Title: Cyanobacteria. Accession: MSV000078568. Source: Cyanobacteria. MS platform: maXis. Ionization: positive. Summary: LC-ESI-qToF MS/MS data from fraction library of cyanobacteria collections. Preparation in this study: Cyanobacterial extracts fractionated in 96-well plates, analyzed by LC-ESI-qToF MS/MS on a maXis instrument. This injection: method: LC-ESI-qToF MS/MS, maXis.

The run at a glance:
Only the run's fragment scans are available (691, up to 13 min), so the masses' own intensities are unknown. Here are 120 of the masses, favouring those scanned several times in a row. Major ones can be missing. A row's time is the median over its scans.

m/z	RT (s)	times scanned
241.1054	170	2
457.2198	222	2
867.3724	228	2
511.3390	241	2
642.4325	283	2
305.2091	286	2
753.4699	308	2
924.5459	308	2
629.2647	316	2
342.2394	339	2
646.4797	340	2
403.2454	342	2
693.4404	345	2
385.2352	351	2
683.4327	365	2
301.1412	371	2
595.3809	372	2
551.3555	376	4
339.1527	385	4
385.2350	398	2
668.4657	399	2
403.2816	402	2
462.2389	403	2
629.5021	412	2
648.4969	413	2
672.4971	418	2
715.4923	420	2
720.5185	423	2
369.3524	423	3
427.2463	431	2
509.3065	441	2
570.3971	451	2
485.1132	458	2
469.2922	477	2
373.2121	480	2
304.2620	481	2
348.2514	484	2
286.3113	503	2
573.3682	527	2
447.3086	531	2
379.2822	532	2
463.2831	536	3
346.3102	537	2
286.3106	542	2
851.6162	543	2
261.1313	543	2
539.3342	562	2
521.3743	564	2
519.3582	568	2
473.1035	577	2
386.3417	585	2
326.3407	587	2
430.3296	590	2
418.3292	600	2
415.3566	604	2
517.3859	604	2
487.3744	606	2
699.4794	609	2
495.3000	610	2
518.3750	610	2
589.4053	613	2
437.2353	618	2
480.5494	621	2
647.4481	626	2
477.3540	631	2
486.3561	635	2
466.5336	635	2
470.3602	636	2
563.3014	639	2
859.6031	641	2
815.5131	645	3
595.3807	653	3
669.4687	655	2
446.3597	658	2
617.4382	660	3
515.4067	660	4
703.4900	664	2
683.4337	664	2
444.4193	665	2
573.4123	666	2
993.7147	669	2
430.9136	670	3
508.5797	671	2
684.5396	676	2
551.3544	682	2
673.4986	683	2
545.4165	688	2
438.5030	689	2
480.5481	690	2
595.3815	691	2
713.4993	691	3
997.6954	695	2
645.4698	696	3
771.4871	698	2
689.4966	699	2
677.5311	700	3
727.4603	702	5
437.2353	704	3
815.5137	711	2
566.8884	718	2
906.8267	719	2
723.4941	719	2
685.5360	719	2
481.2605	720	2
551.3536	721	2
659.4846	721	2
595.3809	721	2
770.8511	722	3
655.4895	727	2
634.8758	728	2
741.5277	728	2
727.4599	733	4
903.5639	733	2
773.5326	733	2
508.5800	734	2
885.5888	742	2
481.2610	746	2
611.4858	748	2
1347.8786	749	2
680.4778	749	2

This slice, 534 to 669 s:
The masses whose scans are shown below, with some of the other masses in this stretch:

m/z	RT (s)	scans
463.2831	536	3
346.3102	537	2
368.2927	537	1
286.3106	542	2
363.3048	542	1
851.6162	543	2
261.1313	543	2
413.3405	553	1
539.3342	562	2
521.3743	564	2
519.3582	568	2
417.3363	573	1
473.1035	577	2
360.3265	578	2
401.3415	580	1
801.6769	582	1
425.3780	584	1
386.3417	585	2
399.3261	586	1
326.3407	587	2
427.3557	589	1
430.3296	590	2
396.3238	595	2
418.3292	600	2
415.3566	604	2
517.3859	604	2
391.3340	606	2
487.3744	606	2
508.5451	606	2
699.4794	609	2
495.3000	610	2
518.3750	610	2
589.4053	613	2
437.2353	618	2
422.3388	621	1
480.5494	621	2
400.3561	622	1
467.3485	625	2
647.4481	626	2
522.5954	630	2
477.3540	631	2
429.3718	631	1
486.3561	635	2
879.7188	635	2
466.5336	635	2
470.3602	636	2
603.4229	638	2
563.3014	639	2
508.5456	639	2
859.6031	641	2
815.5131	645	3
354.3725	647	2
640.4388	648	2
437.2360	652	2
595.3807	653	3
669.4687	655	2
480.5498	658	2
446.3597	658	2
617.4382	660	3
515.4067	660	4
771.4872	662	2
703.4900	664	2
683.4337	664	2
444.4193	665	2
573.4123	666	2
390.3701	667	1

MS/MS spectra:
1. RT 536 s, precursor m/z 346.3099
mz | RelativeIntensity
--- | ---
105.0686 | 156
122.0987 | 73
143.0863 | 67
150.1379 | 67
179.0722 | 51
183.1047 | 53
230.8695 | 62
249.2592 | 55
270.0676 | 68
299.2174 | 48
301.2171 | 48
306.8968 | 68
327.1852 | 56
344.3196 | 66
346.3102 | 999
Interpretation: Ion formula C23H40NO+; adduct and structure open. A better scan would help confirm this.

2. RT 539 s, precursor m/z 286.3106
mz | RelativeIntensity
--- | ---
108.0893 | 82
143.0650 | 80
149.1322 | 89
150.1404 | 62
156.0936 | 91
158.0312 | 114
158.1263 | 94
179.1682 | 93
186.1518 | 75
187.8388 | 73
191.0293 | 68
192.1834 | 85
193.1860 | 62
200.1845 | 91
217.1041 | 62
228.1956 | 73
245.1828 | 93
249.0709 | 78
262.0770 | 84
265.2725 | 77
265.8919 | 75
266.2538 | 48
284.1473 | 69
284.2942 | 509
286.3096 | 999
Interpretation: Ion formula C18H40NO+; adduct and structure open. A better scan would help confirm this.

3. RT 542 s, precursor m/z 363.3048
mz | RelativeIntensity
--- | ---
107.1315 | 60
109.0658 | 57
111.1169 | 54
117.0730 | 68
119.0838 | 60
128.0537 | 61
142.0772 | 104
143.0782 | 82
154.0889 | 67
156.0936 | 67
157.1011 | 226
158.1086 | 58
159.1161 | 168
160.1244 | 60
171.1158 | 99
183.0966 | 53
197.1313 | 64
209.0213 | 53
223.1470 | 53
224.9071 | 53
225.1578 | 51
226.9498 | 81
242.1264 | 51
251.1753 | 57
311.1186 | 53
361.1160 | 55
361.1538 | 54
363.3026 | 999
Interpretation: Ion formula probably C27H39+. This spectrum alone may not be enough to confirm it.

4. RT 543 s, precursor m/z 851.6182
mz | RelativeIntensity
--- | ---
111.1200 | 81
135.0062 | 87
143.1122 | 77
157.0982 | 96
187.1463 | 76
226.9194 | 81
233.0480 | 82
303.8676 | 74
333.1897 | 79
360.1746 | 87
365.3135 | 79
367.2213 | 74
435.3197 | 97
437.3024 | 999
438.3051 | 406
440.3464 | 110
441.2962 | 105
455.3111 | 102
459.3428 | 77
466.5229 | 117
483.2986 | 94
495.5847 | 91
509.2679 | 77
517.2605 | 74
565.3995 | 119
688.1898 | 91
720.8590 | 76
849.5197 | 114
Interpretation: Ion formula probably C54H84NaO6+. A better scan would help confirm this.
Fragment ions: 509.2679: C32H38NaO4+ | 435.3197: C28H44NaO2+ | 367.2213: C22H32NaO3+

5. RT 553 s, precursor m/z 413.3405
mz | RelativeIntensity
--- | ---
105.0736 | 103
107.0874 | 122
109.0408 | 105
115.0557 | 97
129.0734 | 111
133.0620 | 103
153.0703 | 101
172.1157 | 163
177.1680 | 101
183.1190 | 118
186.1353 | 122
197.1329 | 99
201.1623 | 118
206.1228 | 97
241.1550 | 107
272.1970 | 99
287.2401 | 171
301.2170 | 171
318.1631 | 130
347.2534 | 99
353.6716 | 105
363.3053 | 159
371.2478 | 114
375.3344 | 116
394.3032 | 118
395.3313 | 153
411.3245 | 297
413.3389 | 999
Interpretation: Ion formula probably C28H45O2+.

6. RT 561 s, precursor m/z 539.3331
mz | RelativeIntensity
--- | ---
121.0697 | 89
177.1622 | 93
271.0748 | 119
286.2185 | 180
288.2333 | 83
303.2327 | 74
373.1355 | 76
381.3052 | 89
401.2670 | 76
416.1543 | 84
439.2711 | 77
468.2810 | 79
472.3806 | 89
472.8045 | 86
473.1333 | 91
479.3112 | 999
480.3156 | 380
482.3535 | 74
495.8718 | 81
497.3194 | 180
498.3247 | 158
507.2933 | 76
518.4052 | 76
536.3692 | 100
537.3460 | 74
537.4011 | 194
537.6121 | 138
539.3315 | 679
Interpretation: Ion formula C31H48NaO6+; adduct and structure open.
Fragment ions: 539.3315: C31H48NaO6+ (precursor) | 497.3194: C29H46NaO5+ loss of C2H2O | 479.3112: C29H44NaO4+ loss of C2H4O2

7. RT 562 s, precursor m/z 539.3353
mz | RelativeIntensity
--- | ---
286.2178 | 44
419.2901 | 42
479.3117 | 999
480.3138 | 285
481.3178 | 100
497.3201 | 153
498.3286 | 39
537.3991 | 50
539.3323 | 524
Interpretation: Ion formula C31H48NaO6+; adduct and structure open.
Fragment ions: 539.3323: C31H48NaO6+ (precursor) | 497.3201: C29H46NaO5+ loss of C2H2O | 479.3117: C29H44NaO4+ loss of C2H4O2
Candidates for C31H48O6 [M+Na]+, with the chance of each: Fusidic acid, CC(=O)OC1CC2(C)C(CC(O)C3C4(C)CCC(O)C(C)C4CCC32C)C1=C(CCC=C(C)C)C(=O)O, p=0.24 | something else, p=0.76

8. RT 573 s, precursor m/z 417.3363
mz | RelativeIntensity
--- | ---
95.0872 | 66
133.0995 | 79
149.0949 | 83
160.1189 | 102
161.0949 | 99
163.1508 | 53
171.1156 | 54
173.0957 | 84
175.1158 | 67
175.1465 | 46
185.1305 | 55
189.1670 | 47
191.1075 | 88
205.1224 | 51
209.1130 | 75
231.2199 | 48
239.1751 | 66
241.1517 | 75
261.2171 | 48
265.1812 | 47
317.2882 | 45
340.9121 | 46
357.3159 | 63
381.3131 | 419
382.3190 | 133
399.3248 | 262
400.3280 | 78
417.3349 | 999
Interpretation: Ion formula C27H45O3+; adduct and structure open.
Fragment ions: 417.3349: C27H45O3+ (precursor) | 399.3248: C27H43O2+ loss of H2O | 381.3131: C27H41O+ loss of 2 H2O | 357.3159: C25H41O+ loss of C2H4O2 | 265.1812: C16H25O3+ | 205.1224: C13H17O2+ | 191.1075: C12H15O2+ | 185.1305: C14H17+ | 175.1465: C13H19+ | 173.0957: C12H13O+ | 171.1156: C13H15+ | 161.0949: C11H13O+ | 149.0949: C10H13O+ | 133.0995: C10H13+ | 95.0872: C7H11+
Candidates for C27H44O3 [M+H]+, with the chance of each: Secalciferol, C=C1CCC(O)CC1=CC=C1CCCC2(C)C1CCC2C(C)CCC(O)C(C)(C)O, p=0.09 | 5alpha,8alpha-epidioxycholest-6-en-3beta-ol, CC(C)CCCC(C)C1CCC2C1(C)CCC1C23C=CC2(CC(O)CCC12C)OO3, p=0.08 | Tacalcitol, C=C1C(=CC=C2CCCC3(C)C2CCC3C(C)CCC(O)C(C)C)CC(O)CC1O, p=0.07 | something else, p=0.76

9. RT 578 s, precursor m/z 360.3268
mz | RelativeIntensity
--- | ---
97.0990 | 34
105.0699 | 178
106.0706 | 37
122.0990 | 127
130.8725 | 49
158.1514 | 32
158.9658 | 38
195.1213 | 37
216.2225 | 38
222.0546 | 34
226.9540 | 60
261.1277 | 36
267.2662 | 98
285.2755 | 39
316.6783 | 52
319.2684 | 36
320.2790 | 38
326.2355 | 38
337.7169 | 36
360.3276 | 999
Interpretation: Ion formula probably C24H42NO+.

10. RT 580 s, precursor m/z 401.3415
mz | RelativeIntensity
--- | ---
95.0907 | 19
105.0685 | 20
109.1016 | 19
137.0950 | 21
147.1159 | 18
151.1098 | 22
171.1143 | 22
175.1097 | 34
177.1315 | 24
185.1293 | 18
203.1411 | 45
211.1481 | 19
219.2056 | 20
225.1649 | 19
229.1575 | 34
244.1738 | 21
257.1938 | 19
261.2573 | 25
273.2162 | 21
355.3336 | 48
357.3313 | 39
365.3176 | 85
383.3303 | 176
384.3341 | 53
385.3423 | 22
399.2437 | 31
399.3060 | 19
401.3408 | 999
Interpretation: Ion formula C27H45O2+; adduct and structure open. Class: Steroids and steroid derivatives.
Fragment ions: 401.3408: C27H45O2+ (precursor) | 383.3303: C27H43O+ loss of H2O | 365.3176: C27H41+ loss of 2 H2O | 355.3336: C26H43+ loss of CH2O2 | 261.2573: C19H33+ | 229.1575: C16H21O+ | 211.1481: C16H19+ | 203.1411: C14H19O+ | 175.1097: C12H15O+ | 151.1098: C10H15O+ | 147.1159: C11H15+ | 137.0950: C9H13O+ | 109.1016: C8H13+ | 105.0685: C8H9+
Candidates, with the chance of each: alfacalcidol, C=C1C(=CC=C2CCCC3(C)C2CCC3C(C)CCCC(C)C)CC(O)CC1O as [M+H]+, p=0.19 | 7alpha,25-dihydroxycholesterol, CC(CCCC(C)(C)O)C1CCC2C3C(O)C=C4CC(O)CCC4(C)C3CCC12C as [M+H-H2O]+, p=0.05 | cholestan-6-oxo-3,5-diol (LMST01010126), CC(C)CCCC(C)C1CCC2C3CC(=O)C4(O)CC(O)CCC4(C)C3CCC12C as [M+H-H2O]+, p=0.04 | something else, p=0.72

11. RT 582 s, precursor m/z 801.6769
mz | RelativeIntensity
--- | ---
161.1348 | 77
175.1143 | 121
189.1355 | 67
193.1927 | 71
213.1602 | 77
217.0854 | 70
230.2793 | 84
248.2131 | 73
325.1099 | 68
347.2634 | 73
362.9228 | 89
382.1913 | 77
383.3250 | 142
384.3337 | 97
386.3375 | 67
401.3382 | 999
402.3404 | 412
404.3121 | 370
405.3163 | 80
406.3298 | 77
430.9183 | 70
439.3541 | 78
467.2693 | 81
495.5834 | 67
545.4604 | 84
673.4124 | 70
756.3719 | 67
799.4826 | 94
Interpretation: Ion formula probably C54H89O4+.

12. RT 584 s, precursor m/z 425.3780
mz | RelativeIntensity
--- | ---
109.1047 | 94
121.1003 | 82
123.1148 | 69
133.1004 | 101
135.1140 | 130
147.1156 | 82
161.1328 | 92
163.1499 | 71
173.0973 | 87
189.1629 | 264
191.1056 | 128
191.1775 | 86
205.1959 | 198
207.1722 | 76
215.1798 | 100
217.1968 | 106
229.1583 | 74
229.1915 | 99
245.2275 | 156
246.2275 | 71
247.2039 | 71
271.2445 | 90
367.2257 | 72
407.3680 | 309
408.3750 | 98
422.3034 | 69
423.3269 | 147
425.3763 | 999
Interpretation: Ion formula C30H49O+; adduct and structure open.
Fragment ions: 425.3763: C30H49O+ (precursor) | 407.3680: C30H47+ loss of H2O | 271.2445: C20H31+ | 247.2039: C17H27O+ | 245.2275: C18H29+ | 229.1583: C16H21O+ | 217.1968: C16H25+ | 215.1798: C16H23+ | 207.1722: C14H23O+ | 205.1959: C15H25+ | 191.1775: C14H23+ | 189.1629: C14H21+ | 173.0973: C12H13O+ | 163.1499: C12H19+ | 161.1328: C12H17+ | 147.1156: C11H15+ | 133.1004: C10H13+ | 121.1003: C9H13+
Candidates, with the chance of each: Protopanaxadiol, CC(C)=CCCC(C)(O)C1CCC2(C)C1C(O)CC1C3(C)CCC(O)C(C)(C)C3CCC12C as [M+H-2H2O]+, p=0.16 | 24-hydroxy-beta-amyrin, CC1(C)CCC2(C)CCC3(C)C(=CCC4C5(C)CCC(O)C(C)(CO)C5CCC43C)C2C1 as [M+H-H2O]+, p=0.05 | Daturadiol, CC1(C)CCC2(C)CCC3(C)C(=CCC4C5(C)CCC(O)C(C)(C)C5C(O)CC43C)C2C1 as [M+H-H2O]+, p=0.04 | 11alpha-hydroxy-beta-amyrin, CC1(C)CCC2(C)CCC3(C)C(=CC(O)C4C5(C)CCC(O)C(C)(C)C5CCC43C)C2C1 as [M+H-H2O]+, p=0.03 | something else, p=0.72

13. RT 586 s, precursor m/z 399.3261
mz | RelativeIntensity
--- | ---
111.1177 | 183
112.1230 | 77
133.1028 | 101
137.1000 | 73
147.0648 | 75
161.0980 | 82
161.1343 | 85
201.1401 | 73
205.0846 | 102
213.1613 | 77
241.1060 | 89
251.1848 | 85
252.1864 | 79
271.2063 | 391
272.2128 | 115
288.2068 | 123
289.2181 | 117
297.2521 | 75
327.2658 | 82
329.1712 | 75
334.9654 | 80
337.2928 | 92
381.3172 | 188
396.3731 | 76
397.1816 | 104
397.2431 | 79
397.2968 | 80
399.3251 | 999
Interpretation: Ion formula probably C27H43O2+.
Fragment ions: 399.3251: C27H43O2+ (precursor) | 381.3172: C27H41O+ loss of H2O | 327.2658: C23H35O+ loss of C4H8O | 289.2181: C19H29O2+ | 271.2063: C19H27O+ | 213.1613: C16H21+ | 161.1343: C12H17+ | 133.1028: C10H13+ | 111.1177: C8H15+

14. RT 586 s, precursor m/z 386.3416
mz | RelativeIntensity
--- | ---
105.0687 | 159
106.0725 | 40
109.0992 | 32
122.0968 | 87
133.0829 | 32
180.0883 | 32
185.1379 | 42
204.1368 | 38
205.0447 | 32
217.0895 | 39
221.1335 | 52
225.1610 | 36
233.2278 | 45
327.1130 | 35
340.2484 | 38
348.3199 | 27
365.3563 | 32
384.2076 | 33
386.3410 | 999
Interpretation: Likely formula C26H43NO ([M+H]+, ion C26H44NO+).

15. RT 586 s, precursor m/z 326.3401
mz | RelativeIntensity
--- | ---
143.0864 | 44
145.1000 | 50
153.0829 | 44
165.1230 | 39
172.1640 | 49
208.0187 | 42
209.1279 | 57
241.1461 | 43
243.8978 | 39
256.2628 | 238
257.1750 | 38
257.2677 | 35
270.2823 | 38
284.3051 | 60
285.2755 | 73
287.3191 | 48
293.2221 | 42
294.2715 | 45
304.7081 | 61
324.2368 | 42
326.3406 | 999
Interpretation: Ion formula C21H44NO+; adduct and structure open. A better scan would help confirm this.

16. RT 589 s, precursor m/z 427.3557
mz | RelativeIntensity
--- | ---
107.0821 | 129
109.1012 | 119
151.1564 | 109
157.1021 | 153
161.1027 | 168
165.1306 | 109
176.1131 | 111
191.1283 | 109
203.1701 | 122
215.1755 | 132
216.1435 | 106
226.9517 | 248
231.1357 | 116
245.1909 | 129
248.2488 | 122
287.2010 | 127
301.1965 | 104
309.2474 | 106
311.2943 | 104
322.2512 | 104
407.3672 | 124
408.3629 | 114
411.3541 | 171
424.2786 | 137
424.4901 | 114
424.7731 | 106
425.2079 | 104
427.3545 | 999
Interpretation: Ion formula probably C29H47O2+. A better scan would help confirm this.

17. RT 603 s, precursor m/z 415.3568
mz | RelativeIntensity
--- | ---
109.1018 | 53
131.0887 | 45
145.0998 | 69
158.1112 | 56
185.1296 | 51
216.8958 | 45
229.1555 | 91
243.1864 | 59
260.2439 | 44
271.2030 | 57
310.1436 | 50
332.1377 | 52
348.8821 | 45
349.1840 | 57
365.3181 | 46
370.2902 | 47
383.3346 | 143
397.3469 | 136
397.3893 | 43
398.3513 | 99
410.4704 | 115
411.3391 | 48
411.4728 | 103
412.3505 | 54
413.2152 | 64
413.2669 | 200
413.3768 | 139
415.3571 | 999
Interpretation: Ion formula probably C28H47O2+.

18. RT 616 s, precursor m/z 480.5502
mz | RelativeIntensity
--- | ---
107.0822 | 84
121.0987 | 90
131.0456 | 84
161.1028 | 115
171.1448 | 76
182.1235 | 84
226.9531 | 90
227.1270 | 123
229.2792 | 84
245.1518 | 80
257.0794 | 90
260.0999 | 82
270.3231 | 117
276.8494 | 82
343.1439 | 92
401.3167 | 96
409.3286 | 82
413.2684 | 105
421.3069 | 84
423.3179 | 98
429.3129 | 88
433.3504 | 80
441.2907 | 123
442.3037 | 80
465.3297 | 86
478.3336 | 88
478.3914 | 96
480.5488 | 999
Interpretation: Ion formula probably C33H70N+. A better scan would help confirm this.

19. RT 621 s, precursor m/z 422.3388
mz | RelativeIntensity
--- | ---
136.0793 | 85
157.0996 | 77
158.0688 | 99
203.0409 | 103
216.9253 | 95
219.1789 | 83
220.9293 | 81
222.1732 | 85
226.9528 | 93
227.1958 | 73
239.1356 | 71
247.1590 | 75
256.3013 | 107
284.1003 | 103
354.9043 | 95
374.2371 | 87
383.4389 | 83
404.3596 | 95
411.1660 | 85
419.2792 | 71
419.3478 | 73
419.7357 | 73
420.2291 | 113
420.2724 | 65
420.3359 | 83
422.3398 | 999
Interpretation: Ion formula probably C27H45NNaO+. Another ion of the same compound would help confirm this.

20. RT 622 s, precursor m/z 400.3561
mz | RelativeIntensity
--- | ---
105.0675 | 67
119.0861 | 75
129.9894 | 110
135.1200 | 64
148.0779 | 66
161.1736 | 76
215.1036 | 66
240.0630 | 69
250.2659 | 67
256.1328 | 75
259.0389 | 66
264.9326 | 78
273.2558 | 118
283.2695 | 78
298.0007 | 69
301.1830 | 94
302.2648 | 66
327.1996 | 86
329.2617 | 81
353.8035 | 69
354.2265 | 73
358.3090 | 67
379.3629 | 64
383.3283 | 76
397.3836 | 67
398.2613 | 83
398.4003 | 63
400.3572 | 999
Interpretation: Ion formula probably C27H46NO+. A better scan would help confirm this.

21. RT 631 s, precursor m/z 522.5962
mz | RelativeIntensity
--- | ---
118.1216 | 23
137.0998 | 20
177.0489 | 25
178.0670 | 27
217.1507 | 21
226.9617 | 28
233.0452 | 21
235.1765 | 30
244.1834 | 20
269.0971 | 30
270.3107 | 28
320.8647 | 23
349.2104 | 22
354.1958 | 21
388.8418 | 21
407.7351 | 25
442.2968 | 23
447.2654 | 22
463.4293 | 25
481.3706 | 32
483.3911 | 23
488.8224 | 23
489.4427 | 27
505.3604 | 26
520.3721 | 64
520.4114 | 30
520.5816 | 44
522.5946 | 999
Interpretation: Ion formula probably C36H76N+. A better scan would help confirm this.

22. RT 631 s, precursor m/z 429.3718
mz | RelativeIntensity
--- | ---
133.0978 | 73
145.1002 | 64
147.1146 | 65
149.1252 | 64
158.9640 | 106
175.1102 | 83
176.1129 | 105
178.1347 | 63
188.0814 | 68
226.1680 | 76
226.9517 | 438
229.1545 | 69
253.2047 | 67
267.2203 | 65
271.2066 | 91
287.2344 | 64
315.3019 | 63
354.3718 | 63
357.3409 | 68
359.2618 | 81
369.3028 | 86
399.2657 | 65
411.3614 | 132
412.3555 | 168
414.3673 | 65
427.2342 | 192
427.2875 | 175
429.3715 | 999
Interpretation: Ion formula probably C29H49O2+.

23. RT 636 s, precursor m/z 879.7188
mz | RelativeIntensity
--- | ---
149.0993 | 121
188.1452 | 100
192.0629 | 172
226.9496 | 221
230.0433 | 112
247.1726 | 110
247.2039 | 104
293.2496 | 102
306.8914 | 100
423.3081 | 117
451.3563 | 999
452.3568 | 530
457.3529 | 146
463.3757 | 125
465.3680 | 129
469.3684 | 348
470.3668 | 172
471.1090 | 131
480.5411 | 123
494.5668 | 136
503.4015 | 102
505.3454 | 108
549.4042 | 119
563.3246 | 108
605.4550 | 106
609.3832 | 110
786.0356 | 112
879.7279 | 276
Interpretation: Ion formula probably C58H96NaO4+. A better scan would help confirm this.

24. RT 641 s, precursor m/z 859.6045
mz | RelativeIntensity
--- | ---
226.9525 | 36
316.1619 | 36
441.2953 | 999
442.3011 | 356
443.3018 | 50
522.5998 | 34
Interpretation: Ion formula C52H84NaO8+; adduct and structure open.

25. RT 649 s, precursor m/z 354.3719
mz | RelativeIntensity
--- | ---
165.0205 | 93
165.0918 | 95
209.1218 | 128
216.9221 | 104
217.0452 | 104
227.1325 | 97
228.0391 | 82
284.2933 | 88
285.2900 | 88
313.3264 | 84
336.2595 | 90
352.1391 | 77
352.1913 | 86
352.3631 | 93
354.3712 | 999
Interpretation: Ion formula probably C23H48NO+. A better scan would help confirm this.

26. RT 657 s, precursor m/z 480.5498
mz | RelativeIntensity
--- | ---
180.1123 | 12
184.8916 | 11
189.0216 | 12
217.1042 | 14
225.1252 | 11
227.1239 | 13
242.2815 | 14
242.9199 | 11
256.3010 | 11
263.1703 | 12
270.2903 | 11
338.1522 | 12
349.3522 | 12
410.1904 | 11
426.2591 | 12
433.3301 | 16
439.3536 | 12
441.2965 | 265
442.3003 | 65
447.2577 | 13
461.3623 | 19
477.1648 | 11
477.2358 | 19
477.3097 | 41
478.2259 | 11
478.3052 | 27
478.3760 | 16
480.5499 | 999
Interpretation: Ion formula probably C33H70N+. A better scan would help confirm this.

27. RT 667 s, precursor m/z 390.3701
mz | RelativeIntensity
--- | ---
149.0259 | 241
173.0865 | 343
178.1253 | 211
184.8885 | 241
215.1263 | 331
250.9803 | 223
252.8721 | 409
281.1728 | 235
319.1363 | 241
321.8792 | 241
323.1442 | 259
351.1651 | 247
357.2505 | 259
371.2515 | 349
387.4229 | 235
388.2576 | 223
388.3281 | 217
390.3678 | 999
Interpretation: Ion formula probably C24H49NNaO+. Another ion of the same compound would help confirm this. Some main peaks are unassigned, so the spectrum may be mixed.

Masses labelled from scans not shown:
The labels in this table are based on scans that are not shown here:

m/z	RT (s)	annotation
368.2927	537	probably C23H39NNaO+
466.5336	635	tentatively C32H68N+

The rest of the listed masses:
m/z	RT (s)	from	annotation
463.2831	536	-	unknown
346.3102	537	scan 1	probably C23H40NO+
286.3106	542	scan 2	probably C18H40NO+
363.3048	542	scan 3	tentatively C27H39+
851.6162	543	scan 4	tentatively C54H84NaO6+
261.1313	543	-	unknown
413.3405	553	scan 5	tentatively C28H45O2+
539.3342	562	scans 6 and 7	C31H48NaO6+
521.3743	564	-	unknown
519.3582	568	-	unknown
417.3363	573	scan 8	C27H45O3+
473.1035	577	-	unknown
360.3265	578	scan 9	tentatively C24H42NO+
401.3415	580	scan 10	C27H45O2+
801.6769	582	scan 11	tentatively C54H89O4+
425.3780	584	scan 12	C30H49O+
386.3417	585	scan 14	probably C26H43NO [M+H]+
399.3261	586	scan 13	tentatively C27H43O2+
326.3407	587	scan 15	probably C21H44NO+
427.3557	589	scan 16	tentatively C29H47O2+
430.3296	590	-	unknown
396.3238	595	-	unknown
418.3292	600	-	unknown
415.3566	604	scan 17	tentatively C28H47O2+
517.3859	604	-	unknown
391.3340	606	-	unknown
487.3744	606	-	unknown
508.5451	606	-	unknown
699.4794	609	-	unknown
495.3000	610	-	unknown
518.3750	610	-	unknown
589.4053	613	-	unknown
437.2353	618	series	likely an ethoxylated polymer, one of a series with steps of C2H4O
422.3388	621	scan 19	tentatively C27H45NNaO+
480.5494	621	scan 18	tentatively C33H70N+
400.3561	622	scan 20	tentatively C27H46NO+
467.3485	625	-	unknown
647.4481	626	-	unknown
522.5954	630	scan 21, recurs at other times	tentatively C36H76N+ (perhaps background, or a peak's tail)
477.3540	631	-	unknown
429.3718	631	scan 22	tentatively C29H49O2+
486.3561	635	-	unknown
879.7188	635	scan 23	tentatively C58H96NaO4+
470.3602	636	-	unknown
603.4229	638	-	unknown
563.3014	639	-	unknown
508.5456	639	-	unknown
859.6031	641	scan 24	C52H84NaO8+
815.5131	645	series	likely an ethoxylated polymer, one of a series with steps of C2H4O
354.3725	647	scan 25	tentatively C23H48NO+
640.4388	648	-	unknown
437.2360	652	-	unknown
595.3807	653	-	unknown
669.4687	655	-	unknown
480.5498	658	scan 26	tentatively C33H70N+
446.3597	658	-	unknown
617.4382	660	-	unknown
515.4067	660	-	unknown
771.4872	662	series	likely an ethoxylated polymer, one of a series with steps of C2H4O
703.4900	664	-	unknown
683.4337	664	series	likely an ethoxylated polymer, one of a series with steps of C2H4O
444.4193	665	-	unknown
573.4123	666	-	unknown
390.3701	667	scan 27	tentatively C24H49NNaO+ (the spectrum may be mixed)